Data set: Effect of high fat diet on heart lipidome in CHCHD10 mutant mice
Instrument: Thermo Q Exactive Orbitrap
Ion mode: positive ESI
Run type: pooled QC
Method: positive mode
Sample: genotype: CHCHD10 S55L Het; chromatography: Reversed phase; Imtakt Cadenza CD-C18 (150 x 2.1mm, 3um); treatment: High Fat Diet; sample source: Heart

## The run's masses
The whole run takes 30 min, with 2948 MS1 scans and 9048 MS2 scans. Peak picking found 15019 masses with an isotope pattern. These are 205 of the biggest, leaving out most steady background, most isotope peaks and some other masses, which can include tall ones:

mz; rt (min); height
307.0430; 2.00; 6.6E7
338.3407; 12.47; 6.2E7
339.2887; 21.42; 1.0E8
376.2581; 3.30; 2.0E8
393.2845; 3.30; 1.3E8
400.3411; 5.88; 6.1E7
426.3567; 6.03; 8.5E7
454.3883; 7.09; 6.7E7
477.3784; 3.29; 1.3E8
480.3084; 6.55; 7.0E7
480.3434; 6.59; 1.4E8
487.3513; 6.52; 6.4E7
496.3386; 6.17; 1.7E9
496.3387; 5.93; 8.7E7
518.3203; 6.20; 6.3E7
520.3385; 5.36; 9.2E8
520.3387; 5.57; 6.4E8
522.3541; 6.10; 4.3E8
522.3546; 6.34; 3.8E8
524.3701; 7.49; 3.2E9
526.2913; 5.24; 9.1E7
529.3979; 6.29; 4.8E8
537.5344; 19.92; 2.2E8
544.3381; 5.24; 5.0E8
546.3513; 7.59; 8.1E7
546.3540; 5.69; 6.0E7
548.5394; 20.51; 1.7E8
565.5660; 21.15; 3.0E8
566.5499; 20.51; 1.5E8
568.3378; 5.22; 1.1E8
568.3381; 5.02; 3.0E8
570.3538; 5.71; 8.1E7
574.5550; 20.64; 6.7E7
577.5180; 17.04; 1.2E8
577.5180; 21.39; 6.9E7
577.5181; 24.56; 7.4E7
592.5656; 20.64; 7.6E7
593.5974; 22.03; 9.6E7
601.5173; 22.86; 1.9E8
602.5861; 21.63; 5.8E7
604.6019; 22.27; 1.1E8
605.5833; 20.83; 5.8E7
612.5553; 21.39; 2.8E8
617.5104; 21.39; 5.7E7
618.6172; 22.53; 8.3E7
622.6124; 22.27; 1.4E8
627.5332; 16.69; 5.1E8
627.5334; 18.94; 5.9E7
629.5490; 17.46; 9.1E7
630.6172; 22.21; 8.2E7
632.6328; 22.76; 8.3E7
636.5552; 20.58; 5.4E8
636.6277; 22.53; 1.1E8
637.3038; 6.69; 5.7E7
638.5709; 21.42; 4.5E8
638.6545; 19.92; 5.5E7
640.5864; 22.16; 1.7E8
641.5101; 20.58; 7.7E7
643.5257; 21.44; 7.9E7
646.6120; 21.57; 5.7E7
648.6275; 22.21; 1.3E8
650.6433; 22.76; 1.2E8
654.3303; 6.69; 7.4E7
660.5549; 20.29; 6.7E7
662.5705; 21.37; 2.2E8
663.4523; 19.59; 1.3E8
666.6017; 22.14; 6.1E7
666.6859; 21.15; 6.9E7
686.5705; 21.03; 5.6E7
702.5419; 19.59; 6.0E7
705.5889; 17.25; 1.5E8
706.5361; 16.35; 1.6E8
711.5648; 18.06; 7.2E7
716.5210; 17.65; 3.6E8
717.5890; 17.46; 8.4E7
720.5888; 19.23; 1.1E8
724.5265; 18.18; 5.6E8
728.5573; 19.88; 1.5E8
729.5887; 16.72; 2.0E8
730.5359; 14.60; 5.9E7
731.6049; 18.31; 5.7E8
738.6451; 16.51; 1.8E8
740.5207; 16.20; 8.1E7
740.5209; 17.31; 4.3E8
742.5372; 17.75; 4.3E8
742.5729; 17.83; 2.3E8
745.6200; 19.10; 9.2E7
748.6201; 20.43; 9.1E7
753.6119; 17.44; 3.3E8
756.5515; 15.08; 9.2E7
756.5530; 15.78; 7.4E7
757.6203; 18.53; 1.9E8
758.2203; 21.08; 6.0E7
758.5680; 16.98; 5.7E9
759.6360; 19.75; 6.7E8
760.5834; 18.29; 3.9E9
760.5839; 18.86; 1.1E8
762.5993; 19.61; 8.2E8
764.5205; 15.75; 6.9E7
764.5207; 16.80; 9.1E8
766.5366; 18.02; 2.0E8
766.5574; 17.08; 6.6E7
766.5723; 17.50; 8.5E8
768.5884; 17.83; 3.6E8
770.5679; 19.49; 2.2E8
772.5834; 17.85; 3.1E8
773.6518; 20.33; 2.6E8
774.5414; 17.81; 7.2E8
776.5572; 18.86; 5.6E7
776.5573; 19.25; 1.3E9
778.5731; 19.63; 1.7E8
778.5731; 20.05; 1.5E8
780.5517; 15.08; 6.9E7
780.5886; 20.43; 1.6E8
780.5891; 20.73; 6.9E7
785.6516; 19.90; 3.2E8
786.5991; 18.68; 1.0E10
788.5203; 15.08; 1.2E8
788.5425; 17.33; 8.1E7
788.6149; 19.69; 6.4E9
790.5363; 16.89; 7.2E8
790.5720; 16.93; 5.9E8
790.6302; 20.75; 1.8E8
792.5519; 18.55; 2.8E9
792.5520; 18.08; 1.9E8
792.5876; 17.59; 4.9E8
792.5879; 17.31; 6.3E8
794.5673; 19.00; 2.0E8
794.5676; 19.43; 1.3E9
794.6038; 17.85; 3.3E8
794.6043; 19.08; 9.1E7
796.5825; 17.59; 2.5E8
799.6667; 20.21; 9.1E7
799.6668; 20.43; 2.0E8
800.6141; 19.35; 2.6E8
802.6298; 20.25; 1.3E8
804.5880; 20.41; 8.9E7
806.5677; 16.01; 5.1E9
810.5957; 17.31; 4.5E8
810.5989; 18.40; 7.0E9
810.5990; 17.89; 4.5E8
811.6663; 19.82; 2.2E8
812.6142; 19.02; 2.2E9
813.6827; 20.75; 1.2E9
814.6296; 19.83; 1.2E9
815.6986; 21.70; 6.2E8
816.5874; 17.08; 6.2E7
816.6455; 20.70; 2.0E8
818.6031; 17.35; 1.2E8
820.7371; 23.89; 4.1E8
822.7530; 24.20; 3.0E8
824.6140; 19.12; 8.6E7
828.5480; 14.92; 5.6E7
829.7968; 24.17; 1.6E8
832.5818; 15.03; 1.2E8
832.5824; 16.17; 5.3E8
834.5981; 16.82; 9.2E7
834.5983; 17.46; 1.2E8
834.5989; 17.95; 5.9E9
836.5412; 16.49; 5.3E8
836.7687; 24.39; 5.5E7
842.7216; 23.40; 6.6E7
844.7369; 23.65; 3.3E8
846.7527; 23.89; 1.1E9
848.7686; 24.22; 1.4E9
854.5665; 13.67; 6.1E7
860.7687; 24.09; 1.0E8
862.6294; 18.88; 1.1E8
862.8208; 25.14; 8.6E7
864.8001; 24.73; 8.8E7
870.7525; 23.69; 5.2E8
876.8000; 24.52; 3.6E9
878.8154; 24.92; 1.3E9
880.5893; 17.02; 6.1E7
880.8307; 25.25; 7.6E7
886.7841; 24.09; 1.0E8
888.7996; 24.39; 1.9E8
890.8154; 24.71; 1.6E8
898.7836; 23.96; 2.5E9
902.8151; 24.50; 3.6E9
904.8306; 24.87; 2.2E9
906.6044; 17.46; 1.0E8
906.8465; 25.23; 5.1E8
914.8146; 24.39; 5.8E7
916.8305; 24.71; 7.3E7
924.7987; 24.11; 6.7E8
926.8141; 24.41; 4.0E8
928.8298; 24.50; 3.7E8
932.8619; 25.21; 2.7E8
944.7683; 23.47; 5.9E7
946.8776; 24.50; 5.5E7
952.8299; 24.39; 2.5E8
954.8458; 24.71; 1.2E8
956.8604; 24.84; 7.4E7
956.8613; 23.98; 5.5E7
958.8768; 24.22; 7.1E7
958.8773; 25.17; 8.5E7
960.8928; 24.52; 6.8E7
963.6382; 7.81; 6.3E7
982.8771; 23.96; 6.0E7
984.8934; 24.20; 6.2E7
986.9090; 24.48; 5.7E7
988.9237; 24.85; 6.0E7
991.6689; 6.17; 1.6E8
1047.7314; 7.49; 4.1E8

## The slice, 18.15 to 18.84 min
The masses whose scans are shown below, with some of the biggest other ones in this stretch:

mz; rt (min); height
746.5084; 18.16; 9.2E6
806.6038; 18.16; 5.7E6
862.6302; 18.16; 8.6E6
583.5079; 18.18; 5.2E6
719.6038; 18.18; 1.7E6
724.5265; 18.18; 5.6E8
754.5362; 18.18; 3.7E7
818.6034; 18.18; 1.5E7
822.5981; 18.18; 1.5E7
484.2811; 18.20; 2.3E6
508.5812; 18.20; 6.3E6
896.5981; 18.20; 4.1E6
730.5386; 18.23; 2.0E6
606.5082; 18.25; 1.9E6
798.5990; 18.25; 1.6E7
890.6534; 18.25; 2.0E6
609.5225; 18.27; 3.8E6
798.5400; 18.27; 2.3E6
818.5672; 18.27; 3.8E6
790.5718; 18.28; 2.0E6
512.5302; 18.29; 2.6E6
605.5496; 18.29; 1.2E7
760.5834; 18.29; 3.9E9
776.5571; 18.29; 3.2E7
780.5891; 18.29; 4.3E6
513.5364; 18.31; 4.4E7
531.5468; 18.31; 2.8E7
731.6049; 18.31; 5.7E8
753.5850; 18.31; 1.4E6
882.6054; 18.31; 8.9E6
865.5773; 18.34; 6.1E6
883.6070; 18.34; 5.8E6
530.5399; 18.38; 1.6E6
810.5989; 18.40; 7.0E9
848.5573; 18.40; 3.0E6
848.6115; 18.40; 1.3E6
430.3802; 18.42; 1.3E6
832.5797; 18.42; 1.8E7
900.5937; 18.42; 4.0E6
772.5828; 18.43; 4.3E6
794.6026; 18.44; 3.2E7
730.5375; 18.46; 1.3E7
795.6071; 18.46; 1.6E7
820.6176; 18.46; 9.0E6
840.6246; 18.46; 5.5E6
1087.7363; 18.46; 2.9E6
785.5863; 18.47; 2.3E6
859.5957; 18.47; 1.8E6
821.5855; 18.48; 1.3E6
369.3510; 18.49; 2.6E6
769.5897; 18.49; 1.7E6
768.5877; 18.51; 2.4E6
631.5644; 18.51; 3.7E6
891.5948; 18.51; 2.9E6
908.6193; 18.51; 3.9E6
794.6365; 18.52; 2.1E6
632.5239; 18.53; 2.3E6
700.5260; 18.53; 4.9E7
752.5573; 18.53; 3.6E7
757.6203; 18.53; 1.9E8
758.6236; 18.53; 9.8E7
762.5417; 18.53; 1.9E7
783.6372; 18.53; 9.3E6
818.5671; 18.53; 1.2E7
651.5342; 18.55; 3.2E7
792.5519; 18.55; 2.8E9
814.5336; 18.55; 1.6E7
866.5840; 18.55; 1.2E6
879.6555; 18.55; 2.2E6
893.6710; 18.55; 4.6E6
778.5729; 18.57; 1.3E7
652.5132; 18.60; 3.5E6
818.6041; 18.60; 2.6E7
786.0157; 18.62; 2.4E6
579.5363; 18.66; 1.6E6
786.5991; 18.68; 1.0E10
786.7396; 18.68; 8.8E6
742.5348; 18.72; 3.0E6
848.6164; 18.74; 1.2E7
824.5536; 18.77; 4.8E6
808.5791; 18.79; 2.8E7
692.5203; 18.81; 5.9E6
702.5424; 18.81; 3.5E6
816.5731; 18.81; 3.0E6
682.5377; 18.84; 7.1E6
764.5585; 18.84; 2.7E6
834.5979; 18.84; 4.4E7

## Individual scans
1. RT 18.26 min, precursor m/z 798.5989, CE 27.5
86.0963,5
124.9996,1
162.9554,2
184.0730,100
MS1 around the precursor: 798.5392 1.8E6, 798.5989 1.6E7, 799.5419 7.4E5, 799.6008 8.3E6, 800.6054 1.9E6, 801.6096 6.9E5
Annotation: Tentative composition C45H85NO8P+.
Peak formulas, by exact mass:
m/z 86.0963 C5H12N+

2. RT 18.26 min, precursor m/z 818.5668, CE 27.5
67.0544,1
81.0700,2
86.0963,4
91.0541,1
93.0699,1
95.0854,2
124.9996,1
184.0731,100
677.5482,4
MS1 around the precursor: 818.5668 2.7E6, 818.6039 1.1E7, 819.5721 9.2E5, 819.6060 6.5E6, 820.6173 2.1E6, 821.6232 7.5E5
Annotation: C47H81NO8P+; most likely C47H80NO8P as [M+H]+. No structure assigned. Estimated probability 0.94. Class: Glycerophospholipids.
Peak formulas, by exact mass:
m/z 86.0963 C5H12N+

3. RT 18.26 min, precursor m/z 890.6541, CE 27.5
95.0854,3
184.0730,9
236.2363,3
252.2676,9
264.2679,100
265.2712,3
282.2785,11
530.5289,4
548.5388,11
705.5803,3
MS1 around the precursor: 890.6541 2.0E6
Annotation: C48H92NO13+; most likely C48H91NO13 as [M+H]+. No structure assigned. Estimated probability 0.97.
Peak formulas, by exact mass:
m/z 548.5388 C36H70NO2+
m/z 282.2785 C18H36NO+
m/z 264.2679 C18H34N+
m/z 252.2676 C17H34N+

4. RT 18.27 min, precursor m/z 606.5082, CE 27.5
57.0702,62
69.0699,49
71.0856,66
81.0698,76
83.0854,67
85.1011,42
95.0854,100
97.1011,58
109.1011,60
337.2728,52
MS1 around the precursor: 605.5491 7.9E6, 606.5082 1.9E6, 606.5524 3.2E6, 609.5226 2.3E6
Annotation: C37H68NO5+; most likely C37H64O5 as [M+NH4]+. No structure assigned. Estimated probability 0.93. Class: Glycerolipids.
Peak formulas, by exact mass:
m/z 337.2728 C21H37O3+
m/z 109.1011 C8H13+
m/z 97.1011 C7H13+
m/z 95.0854 C7H11+
m/z 85.1011 C6H13+
m/z 83.0854 C6H11+
m/z 81.0698 C6H9+
m/z 71.0856 C5H11+
m/z 69.0699 C5H9+
m/z 57.0702 C4H9+

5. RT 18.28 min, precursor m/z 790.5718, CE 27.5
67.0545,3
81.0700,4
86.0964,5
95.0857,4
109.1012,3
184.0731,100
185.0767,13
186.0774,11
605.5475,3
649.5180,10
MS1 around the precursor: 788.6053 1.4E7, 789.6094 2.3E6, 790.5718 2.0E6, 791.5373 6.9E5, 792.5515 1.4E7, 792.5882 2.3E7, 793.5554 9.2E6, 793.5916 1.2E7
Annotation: Tentative composition C44H82NNaO7P+. Another ion of the same compound would help confirm this. Estimated probability 0.81.
Peak formulas, by exact mass:
m/z 86.0964 C5H12N+

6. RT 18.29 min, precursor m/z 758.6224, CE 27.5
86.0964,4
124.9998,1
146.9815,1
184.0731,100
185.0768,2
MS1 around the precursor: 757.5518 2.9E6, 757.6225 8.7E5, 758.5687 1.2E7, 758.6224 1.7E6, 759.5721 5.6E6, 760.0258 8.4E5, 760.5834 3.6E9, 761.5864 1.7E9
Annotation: [M+H]+ of SM 38:2;O2, C43H85N2O6P. What was isolated is the M+1 isotope of that ion. Estimated probability 0.93. The spectrum may be mixed.

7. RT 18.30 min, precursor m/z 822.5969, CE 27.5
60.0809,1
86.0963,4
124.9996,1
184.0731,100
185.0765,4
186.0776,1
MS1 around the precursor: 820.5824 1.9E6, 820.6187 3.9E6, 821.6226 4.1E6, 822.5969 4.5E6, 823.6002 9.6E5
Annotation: Ion formula C47H85NO8P+; adduct and structure open. Estimated probability 0.99. Class: Glycerophospholipids.
Peak formulas, by exact mass:
m/z 86.0963 C5H12N+

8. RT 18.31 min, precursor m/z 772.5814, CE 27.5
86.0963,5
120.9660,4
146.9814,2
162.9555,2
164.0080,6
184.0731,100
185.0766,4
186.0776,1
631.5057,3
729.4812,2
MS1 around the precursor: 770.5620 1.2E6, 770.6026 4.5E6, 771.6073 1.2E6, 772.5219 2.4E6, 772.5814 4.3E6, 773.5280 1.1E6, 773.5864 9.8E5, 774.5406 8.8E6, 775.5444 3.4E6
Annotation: Ion formula C43H83NO8P+; adduct and structure open. Estimated probability 1.00. Class: Glycerophospholipids.
Peak formulas, by exact mass:
m/z 86.0963 C5H12N+

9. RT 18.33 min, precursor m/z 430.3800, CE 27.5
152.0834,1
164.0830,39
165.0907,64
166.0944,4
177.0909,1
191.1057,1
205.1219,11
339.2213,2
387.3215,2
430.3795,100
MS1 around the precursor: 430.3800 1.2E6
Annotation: Tentative formulas, best first: C25H53NO2P+ 0.20.

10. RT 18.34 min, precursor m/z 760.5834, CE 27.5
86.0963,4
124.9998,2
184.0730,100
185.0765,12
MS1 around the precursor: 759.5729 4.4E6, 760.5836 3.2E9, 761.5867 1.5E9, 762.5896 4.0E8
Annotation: C42H83NO8P+; most likely C42H82NO8P as [M+H]+. No structure assigned. Estimated probability 0.93. Class: Glycerophospholipids.
Peak formulas, by exact mass:
m/z 86.0963 C5H12N+

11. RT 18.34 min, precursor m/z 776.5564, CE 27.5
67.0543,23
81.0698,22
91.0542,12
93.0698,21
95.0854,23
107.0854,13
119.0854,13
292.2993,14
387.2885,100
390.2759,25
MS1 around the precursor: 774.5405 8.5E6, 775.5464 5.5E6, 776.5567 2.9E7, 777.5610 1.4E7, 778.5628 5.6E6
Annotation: Ion formula C45H79NO7P+; adduct and structure open. Estimated probability 1.00. Class: Glycerophospholipids.
Peak formulas, by exact mass:
m/z 390.2759 C20H41NO4P+
m/z 387.2885 C25H39O3+
m/z 292.2993 C20H38N+
m/z 119.0854 C9H11+
m/z 107.0854 C8H11+
m/z 95.0854 C7H11+
m/z 93.0698 C7H9+
m/z 91.0542 C7H7+
m/z 81.0698 C6H9+
m/z 67.0543 C5H7+

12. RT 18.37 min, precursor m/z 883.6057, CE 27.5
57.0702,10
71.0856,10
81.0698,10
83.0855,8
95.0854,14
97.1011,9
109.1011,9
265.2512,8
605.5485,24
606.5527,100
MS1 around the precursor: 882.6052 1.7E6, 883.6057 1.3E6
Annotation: Ion formula C45H89NO13P+; adduct and structure open. What was isolated is the M+1 isotope of that ion.

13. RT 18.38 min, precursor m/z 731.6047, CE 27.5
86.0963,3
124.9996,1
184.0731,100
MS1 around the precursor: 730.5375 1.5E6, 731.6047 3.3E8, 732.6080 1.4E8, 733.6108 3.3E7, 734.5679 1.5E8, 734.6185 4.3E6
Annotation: Ion formula C41H84N2O6P+; adduct and structure open. Estimated probability 1.00. Class: Sphingolipids.

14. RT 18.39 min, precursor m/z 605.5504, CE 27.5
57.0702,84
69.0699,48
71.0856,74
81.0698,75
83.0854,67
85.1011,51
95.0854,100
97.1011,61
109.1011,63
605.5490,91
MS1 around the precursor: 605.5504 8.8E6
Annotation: Ion formula C39H73O4+; adduct and structure open. Estimated probability 1.00. Class: Glycerolipids.
Peak formulas, by exact mass:
m/z 605.5490 C39H73O4+ (precursor)
m/z 109.1011 C8H13+
m/z 97.1011 C7H13+
m/z 95.0854 C7H11+
m/z 85.1011 C6H13+
m/z 83.0854 C6H11+
m/z 81.0698 C6H9+
m/z 71.0856 C5H11+
m/z 69.0699 C5H9+
m/z 57.0702 C4H9+

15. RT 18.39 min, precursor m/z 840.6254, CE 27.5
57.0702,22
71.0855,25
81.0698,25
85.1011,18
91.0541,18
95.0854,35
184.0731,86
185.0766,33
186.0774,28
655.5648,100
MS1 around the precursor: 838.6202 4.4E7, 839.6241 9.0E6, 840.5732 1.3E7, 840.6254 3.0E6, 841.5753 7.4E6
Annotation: Fragments with one fitting formula: 95.0854 C7H11+, 91.0541 C7H7+, 85.1011 C6H13+, 81.0698 C6H9+, 71.0855 C5H11+, 57.0702 C4H9+. The spectrum may be mixed.

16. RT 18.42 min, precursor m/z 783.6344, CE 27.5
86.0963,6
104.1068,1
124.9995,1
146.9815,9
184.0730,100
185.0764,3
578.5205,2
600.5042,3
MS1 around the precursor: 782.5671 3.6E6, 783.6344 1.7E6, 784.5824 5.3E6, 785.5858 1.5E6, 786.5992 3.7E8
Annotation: C45H88N2O6P+; most likely C45H87N2O6P as [M+H]+. No structure assigned. Estimated probability 0.96.
Peak formulas, by exact mass:
m/z 86.0963 C5H12N+

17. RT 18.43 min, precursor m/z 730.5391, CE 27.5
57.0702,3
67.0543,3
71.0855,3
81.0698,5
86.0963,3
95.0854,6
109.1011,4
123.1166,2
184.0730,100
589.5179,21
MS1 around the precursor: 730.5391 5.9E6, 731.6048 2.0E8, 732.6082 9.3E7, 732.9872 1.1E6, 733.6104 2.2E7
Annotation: Ion formula C40H77NO8P+; adduct and structure open. Estimated probability 1.00. Class: Glycerophospholipids.
Peak formulas, by exact mass:
m/z 589.5179 C38H69O4+ (C2H8NO4P lost)
m/z 95.0854 C7H11+
m/z 81.0698 C6H9+

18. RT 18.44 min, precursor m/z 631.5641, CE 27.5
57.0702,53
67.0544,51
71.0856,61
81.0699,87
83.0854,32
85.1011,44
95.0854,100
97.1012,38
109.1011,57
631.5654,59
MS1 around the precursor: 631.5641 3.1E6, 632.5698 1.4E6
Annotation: Ion formula C41H75O4+; adduct and structure open. Estimated probability 0.95. Class: Glycerolipids.
Peak formulas, by exact mass:
m/z 631.5654 C41H75O4+ (precursor)
m/z 109.1011 C8H13+
m/z 97.1012 C7H13+
m/z 95.0854 C7H11+
m/z 85.1011 C6H13+
m/z 83.0854 C6H11+
m/z 81.0699 C6H9+
m/z 71.0856 C5H11+
m/z 67.0544 C5H7+
m/z 57.0702 C4H9+

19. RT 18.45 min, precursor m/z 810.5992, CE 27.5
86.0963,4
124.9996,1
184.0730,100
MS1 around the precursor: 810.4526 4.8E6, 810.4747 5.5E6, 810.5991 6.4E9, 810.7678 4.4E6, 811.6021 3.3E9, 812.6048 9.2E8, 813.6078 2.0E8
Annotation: C46H85NO8P+; most likely C46H84NO8P as [M+H]+. No structure assigned. Estimated probability 1.00. Class: Glycerophospholipids.
Peak formulas, by exact mass:
m/z 86.0963 C5H12N+

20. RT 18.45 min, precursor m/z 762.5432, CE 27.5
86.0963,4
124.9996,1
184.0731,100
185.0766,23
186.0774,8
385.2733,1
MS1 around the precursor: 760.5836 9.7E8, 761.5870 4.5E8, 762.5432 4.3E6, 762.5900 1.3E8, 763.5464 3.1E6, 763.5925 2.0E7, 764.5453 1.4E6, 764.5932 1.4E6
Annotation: Tentative composition C44H77NO7P+. Estimated probability 0.78. Class: Glycerophospholipids. The spectrum may be mixed.

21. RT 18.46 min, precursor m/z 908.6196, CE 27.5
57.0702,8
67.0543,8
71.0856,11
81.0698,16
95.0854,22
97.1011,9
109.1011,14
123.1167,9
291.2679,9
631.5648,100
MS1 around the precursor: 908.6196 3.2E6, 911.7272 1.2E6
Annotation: Fragments are those of a phosphatidylinositol. Mass fits PI 38:2, C47H87O13P, as [M+NH4]+.
Peak formulas, by exact mass:
m/z 631.5648 C41H75O4+
m/z 291.2679 C20H35O+
m/z 123.1167 C9H15+
m/z 109.1011 C8H13+
m/z 97.1011 C7H13+
m/z 95.0854 C7H11+
m/z 81.0698 C6H9+
m/z 71.0856 C5H11+
m/z 67.0543 C5H7+
m/z 57.0702 C4H9+

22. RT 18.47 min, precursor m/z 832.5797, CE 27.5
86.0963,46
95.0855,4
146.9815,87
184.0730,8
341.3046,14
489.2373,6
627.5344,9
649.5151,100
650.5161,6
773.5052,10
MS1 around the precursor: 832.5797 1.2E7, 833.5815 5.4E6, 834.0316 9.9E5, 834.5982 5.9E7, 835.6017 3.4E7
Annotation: Comes out with scan 19, and together they fit one molecule, C46H84NO8P, as [M+H]+ there and [M+Na]+ here. That would make the ion C46H84NNaO8P+.
Peak formulas, by exact mass:
m/z 773.5052 C43H75NaO8P+ (C3H9N lost)
m/z 627.5344 C41H71O4+
m/z 489.2373 C25H39NaO6P+
m/z 341.3046 C21H41O3+
m/z 146.9815 C2H5NaO4P+
m/z 86.0963 C5H12N+

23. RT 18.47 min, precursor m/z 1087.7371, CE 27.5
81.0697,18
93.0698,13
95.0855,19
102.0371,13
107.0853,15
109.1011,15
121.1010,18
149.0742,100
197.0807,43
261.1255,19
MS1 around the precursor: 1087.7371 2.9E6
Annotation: Fragments with one fitting formula: 121.1010 C9H13+, 109.1011 C8H13+, 107.0853 C8H11+, 95.0855 C7H11+, 93.0698 C7H9+, 81.0697 C6H9+.

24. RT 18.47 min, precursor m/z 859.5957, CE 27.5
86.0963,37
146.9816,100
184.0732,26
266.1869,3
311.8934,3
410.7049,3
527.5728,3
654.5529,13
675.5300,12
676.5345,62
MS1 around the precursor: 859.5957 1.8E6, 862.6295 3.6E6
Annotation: Tentative composition C49H84N2O8P+. Another ion of the same compound would help confirm this.

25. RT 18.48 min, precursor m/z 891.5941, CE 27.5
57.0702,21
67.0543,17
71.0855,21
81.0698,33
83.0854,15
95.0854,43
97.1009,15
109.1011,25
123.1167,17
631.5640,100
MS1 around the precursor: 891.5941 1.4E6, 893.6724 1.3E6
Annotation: Appears at about the same time as scan 21, and together they fit one molecule, C47H87O13P, as [M+NH4]+ there and [M+H]+ here. Tentatively the lipid PI 38:2 (C47H87O13P, [M+H]+). Another ion of the same compound would help confirm this. Estimated probability 0.55.
Peak formulas, by exact mass:
m/z 631.5640 C41H75O4+
m/z 123.1167 C9H15+
m/z 109.1011 C8H13+
m/z 97.1009 C7H13+
m/z 95.0854 C7H11+
m/z 83.0854 C6H11+
m/z 81.0698 C6H9+
m/z 71.0855 C5H11+
m/z 67.0543 C5H7+
m/z 57.0702 C4H9+

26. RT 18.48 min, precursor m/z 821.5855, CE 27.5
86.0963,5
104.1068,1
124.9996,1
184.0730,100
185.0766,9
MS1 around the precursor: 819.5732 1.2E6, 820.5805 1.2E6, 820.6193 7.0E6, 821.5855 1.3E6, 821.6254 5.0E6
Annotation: Tentative composition C47H83NO8P+. The spectrum may be mixed.

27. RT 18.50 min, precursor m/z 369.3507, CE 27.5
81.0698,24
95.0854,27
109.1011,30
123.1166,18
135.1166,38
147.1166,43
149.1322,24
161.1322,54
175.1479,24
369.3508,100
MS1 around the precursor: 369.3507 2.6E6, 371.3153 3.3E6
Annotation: Ion formula C27H45+; adduct and structure open. Estimated probability 1.00. Class: Steroids and steroid derivatives.
Peak formulas, by exact mass:
m/z 369.3508 C27H45+ (precursor)
m/z 175.1479 C13H19+ (C14H26 lost)
m/z 161.1322 C12H17+
m/z 149.1322 C11H17+
m/z 147.1166 C11H15+
m/z 135.1166 C10H15+
m/z 123.1166 C9H15+
m/z 109.1011 C8H13+
m/z 95.0854 C7H11+
m/z 81.0698 C6H9+

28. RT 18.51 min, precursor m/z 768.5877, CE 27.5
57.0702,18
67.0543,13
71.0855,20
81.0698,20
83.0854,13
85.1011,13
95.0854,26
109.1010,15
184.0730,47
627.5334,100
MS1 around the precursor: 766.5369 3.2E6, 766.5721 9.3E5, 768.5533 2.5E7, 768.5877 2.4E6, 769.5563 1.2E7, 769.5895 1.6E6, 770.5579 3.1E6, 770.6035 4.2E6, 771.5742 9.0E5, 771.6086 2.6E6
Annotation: Tentative composition C44H83NO7P+. Estimated probability 0.83. Class: Glycerophospholipids. A better scan would help confirm this. The spectrum may be mixed.
Peak formulas, by exact mass:
m/z 627.5334 C41H71O4+
m/z 109.1010 C8H13+
m/z 95.0854 C7H11+
m/z 85.1011 C6H13+
m/z 83.0854 C6H11+
m/z 81.0698 C6H9+
m/z 71.0855 C5H11+
m/z 67.0543 C5H7+
m/z 57.0702 C4H9+

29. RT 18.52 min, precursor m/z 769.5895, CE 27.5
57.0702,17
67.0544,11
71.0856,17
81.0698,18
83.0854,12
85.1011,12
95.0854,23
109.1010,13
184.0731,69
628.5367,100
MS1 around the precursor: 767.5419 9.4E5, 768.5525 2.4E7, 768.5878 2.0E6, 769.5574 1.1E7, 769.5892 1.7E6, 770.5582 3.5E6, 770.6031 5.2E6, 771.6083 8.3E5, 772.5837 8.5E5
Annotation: Tentative composition C44H83NO7P+. Estimated probability 0.83. Class: Glycerophospholipids. What was isolated is the M+1 isotope of that ion. The spectrum may be mixed.

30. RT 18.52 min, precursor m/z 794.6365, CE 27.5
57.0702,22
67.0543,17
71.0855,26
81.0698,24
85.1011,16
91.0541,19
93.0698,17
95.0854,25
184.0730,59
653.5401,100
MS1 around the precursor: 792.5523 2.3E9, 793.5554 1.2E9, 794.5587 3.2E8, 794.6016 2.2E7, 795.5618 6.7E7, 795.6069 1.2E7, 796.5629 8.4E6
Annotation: Fragments with one fitting formula: 95.0854 C7H11+, 93.0698 C7H9+, 91.0541 C7H7+, 85.1011 C6H13+, 81.0698 C6H9+, 71.0855 C5H11+, 67.0543 C5H7+, 57.0702 C4H9+. The spectrum may be mixed.

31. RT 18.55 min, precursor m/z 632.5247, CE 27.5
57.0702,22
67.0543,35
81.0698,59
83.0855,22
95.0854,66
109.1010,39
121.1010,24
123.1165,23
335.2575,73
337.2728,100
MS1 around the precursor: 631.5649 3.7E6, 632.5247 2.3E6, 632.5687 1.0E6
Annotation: Lipid: DG 18:2_18:3 (C39H66O5, [M+NH4]+).
Peak formulas, by exact mass:
m/z 337.2728 C21H37O3+
m/z 335.2575 C21H35O3+
m/z 123.1165 C9H15+
m/z 121.1010 C9H13+
m/z 109.1010 C8H13+
m/z 95.0854 C7H11+
m/z 83.0855 C6H11+
m/z 81.0698 C6H9+
m/z 67.0543 C5H7+
m/z 57.0702 C4H9+

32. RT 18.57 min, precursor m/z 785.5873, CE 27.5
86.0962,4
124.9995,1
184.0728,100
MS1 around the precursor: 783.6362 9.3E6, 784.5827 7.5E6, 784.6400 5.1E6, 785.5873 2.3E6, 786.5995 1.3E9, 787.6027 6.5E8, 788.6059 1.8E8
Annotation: Likely the lipid PC 36:3 (C44H82NO8P, [M+H]+). What was isolated is the M+1 isotope of that ion. Estimated probability 0.82.

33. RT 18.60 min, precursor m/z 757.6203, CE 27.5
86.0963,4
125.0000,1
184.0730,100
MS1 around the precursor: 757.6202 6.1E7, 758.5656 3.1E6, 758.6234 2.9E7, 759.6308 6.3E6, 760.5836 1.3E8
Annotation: [M+H]+ of SM 38:2;O2, C43H85N2O6P. Estimated probability 0.95.

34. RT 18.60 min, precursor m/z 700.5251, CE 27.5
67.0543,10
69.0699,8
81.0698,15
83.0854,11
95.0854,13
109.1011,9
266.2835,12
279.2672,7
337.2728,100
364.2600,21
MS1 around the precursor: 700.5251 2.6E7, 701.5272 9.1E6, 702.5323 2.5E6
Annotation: Ion formula C39H75NO7P+; adduct and structure open. Estimated probability 1.00. Class: Glycerophospholipids.
Peak formulas, by exact mass:
m/z 364.2600 C18H39NO4P+
m/z 337.2728 C21H37O3+
m/z 279.2672 C19H35O+
m/z 266.2835 C18H36N+
m/z 109.1011 C8H13+
m/z 95.0854 C7H11+
m/z 83.0854 C6H11+
m/z 81.0698 C6H9+
m/z 69.0699 C5H9+
m/z 67.0543 C5H7+

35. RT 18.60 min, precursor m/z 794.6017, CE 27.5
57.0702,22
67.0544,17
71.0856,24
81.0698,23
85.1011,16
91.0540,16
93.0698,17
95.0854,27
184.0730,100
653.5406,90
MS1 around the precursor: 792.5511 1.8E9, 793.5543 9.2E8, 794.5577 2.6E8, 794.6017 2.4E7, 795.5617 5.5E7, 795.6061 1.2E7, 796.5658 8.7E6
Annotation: C46H85NO7P+; most likely C46H84NO7P as [M+H]+. No structure assigned. Estimated probability 0.77. Class: Glycerophospholipids. A better scan would help confirm this. The spectrum may be mixed.
Peak formulas, by exact mass:
m/z 95.0854 C7H11+
m/z 93.0698 C7H9+
m/z 91.0540 C7H7+
m/z 85.1011 C6H13+
m/z 81.0698 C6H9+
m/z 71.0856 C5H11+
m/z 67.0544 C5H7+
m/z 57.0702 C4H9+

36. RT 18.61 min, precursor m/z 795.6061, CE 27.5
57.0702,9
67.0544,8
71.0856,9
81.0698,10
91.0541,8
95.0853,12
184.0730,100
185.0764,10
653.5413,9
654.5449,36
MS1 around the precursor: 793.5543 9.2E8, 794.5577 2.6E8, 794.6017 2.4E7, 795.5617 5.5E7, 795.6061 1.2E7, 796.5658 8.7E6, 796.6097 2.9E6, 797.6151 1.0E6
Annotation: Likely the lipid PC O-38:5 (C46H84NO7P, [M+H]+). What was isolated is the M+1 isotope of that ion. Estimated probability 0.77. The spectrum may be mixed.

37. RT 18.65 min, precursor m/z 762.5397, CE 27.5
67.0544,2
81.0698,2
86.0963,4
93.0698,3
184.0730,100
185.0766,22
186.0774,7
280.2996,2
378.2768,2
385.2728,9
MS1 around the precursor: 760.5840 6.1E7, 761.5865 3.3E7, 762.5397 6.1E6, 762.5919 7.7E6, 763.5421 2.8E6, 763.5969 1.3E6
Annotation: Tentative composition C44H77NO7P+. Estimated probability 0.78. Class: Glycerophospholipids. The spectrum may be mixed.
Peak formulas, by exact mass:
m/z 385.2728 C25H37O3+

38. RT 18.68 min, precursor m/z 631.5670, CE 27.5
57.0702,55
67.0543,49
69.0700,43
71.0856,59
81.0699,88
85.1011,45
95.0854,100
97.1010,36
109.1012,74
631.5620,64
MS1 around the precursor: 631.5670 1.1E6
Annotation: This mass peaks at the same time as that of scan 21, which has this ion among its fragments, so it may be a piece broken off in the ion source. From this scan alone: C41H75O4+; most likely C41H76O5 as [M+H-H2O]+. No structure assigned. Estimated probability 0.87. Class: Glycerolipids. A better scan would help confirm this.
Peak formulas, by exact mass:
m/z 631.5620 C41H75O4+ (precursor)
m/z 109.1012 C8H13+
m/z 97.1010 C7H13+
m/z 95.0854 C7H11+
m/z 85.1011 C6H13+
m/z 81.0699 C6H9+
m/z 71.0856 C5H11+
m/z 69.0700 C5H9+
m/z 67.0543 C5H7+
m/z 57.0702 C4H9+

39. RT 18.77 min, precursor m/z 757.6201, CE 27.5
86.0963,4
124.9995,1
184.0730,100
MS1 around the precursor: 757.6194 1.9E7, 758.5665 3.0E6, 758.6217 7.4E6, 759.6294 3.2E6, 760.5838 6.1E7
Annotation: [M+H]+ of SM 38:2;O2, C43H85N2O6P. Estimated probability 0.95.

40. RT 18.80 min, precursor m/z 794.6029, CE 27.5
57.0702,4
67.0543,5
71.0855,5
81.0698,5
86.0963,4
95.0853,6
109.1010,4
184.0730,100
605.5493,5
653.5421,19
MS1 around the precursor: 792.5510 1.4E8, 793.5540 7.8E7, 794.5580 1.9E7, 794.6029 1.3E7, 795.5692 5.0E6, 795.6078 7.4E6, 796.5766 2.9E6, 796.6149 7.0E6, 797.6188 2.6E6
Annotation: Likely the lipid PC O-38:5 (C46H84NO7P, [M+H]+). A better scan would help confirm this. Estimated probability 0.78. The spectrum may be mixed.
Peak formulas, by exact mass:
m/z 605.5493 C39H73O4+ (C7H12NO3P lost)
m/z 95.0853 C7H11+
m/z 86.0963 C5H12N+
m/z 81.0698 C6H9+
m/z 71.0855 C5H11+
m/z 67.0543 C5H7+
m/z 57.0702 C4H9+

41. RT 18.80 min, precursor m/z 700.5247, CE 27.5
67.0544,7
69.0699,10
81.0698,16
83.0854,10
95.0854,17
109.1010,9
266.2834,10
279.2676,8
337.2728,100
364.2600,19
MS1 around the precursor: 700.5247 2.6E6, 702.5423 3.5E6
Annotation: Ion formula C39H75NO7P+; adduct and structure open. Estimated probability 1.00. Class: Glycerophospholipids.
Peak formulas, by exact mass:
m/z 364.2600 C18H39NO4P+
m/z 337.2728 C21H37O3+
m/z 279.2676 C19H35O+
m/z 266.2834 C18H36N+
m/z 109.1010 C8H13+
m/z 95.0854 C7H11+
m/z 83.0854 C6H11+
m/z 81.0698 C6H9+
m/z 69.0699 C5H9+
m/z 67.0544 C5H7+

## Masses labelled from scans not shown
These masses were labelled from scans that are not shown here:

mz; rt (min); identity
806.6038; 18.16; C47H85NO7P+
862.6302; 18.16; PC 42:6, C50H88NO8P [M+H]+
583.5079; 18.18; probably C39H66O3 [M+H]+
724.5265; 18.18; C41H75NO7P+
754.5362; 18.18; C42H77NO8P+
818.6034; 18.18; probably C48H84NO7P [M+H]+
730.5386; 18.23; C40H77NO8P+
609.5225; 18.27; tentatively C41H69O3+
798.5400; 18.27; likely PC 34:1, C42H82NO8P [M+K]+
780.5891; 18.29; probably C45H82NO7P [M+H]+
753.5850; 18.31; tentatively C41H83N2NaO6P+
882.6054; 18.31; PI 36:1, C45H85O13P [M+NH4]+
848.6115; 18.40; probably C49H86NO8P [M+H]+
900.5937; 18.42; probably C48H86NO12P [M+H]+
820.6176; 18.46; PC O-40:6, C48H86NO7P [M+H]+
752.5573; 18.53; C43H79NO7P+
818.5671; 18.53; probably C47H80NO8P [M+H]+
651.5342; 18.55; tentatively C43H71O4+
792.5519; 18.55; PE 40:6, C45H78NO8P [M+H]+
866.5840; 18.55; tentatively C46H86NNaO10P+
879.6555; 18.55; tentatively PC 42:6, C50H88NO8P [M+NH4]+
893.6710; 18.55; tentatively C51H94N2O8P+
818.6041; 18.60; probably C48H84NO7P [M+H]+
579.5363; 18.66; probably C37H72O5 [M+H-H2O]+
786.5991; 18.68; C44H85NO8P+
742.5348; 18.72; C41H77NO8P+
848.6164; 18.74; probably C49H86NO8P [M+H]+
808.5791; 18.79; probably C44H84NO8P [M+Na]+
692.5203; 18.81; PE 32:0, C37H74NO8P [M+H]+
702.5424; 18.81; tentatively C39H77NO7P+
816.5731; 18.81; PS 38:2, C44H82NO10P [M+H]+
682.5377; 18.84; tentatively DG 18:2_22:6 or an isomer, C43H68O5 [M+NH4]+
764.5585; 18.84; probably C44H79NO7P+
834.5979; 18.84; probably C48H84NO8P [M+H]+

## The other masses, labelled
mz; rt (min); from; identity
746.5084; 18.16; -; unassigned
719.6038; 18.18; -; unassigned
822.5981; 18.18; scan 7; C47H85NO8P+
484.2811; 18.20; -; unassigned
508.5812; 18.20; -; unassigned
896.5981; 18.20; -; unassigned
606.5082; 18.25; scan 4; probably C37H64O5 [M+NH4]+
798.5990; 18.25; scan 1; tentatively C45H85NO8P+
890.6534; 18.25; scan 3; probably C48H91NO13 [M+H]+
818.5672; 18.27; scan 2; probably C47H80NO8P [M+H]+
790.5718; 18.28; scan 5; tentatively C44H82NNaO7P+
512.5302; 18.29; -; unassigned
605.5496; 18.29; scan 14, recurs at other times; C39H73O4+ (perhaps background, or a peak's tail)
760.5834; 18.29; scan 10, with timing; probably [M+H]+ of the molecule that gives 798.5400 (likely PC 34:1)
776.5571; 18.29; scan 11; C45H79NO7P+
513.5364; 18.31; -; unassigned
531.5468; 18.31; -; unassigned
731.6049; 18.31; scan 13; C41H84N2O6P+
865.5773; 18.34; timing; probably [M+H]+ of the molecule that gives 882.6054 (PI 36:1)
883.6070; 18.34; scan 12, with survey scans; probably an isotope peak of 882.6054
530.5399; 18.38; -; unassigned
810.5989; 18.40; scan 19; probably C46H84NO8P [M+H]+
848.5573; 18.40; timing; probably [M+K]+ of the molecule that gives 810.5989 (C46H84NO8P)
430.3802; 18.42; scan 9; unassigned
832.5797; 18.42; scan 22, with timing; probably [M+Na]+ of the molecule that gives 810.5989 (C46H84NO8P)
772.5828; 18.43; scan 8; C43H83NO8P+
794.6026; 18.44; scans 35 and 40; likely PC O-38:5, C46H84NO7P [M+H]+ (the spectrum may be mixed)
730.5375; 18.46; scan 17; C40H77NO8P+
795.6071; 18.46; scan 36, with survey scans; probably an isotope peak of 794.6026
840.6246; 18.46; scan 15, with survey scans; probably an isotope peak of 836.6138
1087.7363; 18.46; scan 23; unassigned
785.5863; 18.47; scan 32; perhaps an isotope peak of C44H83NO8P+
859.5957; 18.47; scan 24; tentatively C49H84N2O8P+
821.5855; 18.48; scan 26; perhaps an isotope peak of C47H83NO8P+
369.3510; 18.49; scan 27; C27H45+
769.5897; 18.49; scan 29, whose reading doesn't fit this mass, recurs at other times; unassigned (perhaps background, or a peak's tail)
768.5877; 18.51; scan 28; tentatively C44H83NO7P+ (the spectrum may be mixed)
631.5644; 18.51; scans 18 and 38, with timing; C41H75O4+, probably an in-source fragment of the molecule that gives 908.6193 (PI 38:2)
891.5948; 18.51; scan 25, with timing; probably [M+H]+ of the molecule that gives 908.6193 (PI 38:2)
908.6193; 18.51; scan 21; PI 38:2, C47H87O13P [M+NH4]+
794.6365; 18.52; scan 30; unassigned
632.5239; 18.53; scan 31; DG 18:2_18:3, C39H66O5 [M+NH4]+
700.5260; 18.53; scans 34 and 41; C39H75NO7P+
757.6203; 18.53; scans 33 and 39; SM 38:2;O2, C43H85N2O6P [M+H]+
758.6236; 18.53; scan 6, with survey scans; probably an isotope peak of 757.6203
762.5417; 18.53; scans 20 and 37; tentatively C44H77NO7P+ (the spectrum may be mixed)
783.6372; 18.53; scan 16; probably C45H87N2O6P [M+H]+
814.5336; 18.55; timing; probably [M+Na]+ of the molecule that gives 792.5519 (PE 40:6)
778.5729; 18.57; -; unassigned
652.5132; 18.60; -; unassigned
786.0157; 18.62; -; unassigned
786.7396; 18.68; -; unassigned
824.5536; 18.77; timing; probably [M+K]+ of the molecule that gives 808.5791 (C44H84NO8P)

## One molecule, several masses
- At 18.27 min, 2 masses probably come from one molecule, likely PC 34:1 (C42H82NO8P): 798.5400 [M+K]+ and 760.5834 [M+H]+.
- At 18.31 min, 2 masses probably come from one molecule, PI 36:1 (C45H85O13P): 882.6054 [M+NH4]+ and 865.5773 [M+H]+.
- At 18.40 min, 3 masses probably come from one molecule, C46H84NO8P: 810.5989 [M+H]+, 832.5797 [M+Na]+ and 848.5573 [M+K]+.
- At 18.51 min, 3 masses probably come from one molecule, PI 38:2 (C47H87O13P): 908.6193 [M+NH4]+, 891.5948 [M+H]+ and 631.5644 fragment.
- At 18.55 min, 2 masses probably come from one molecule, PE 40:6 (C45H78NO8P): 792.5519 [M+H]+ and 814.5336 [M+Na]+.
- At 18.79 min, 2 masses probably come from one molecule, C44H84NO8P: 808.5791 [M+Na]+ and 824.5536 [M+K]+.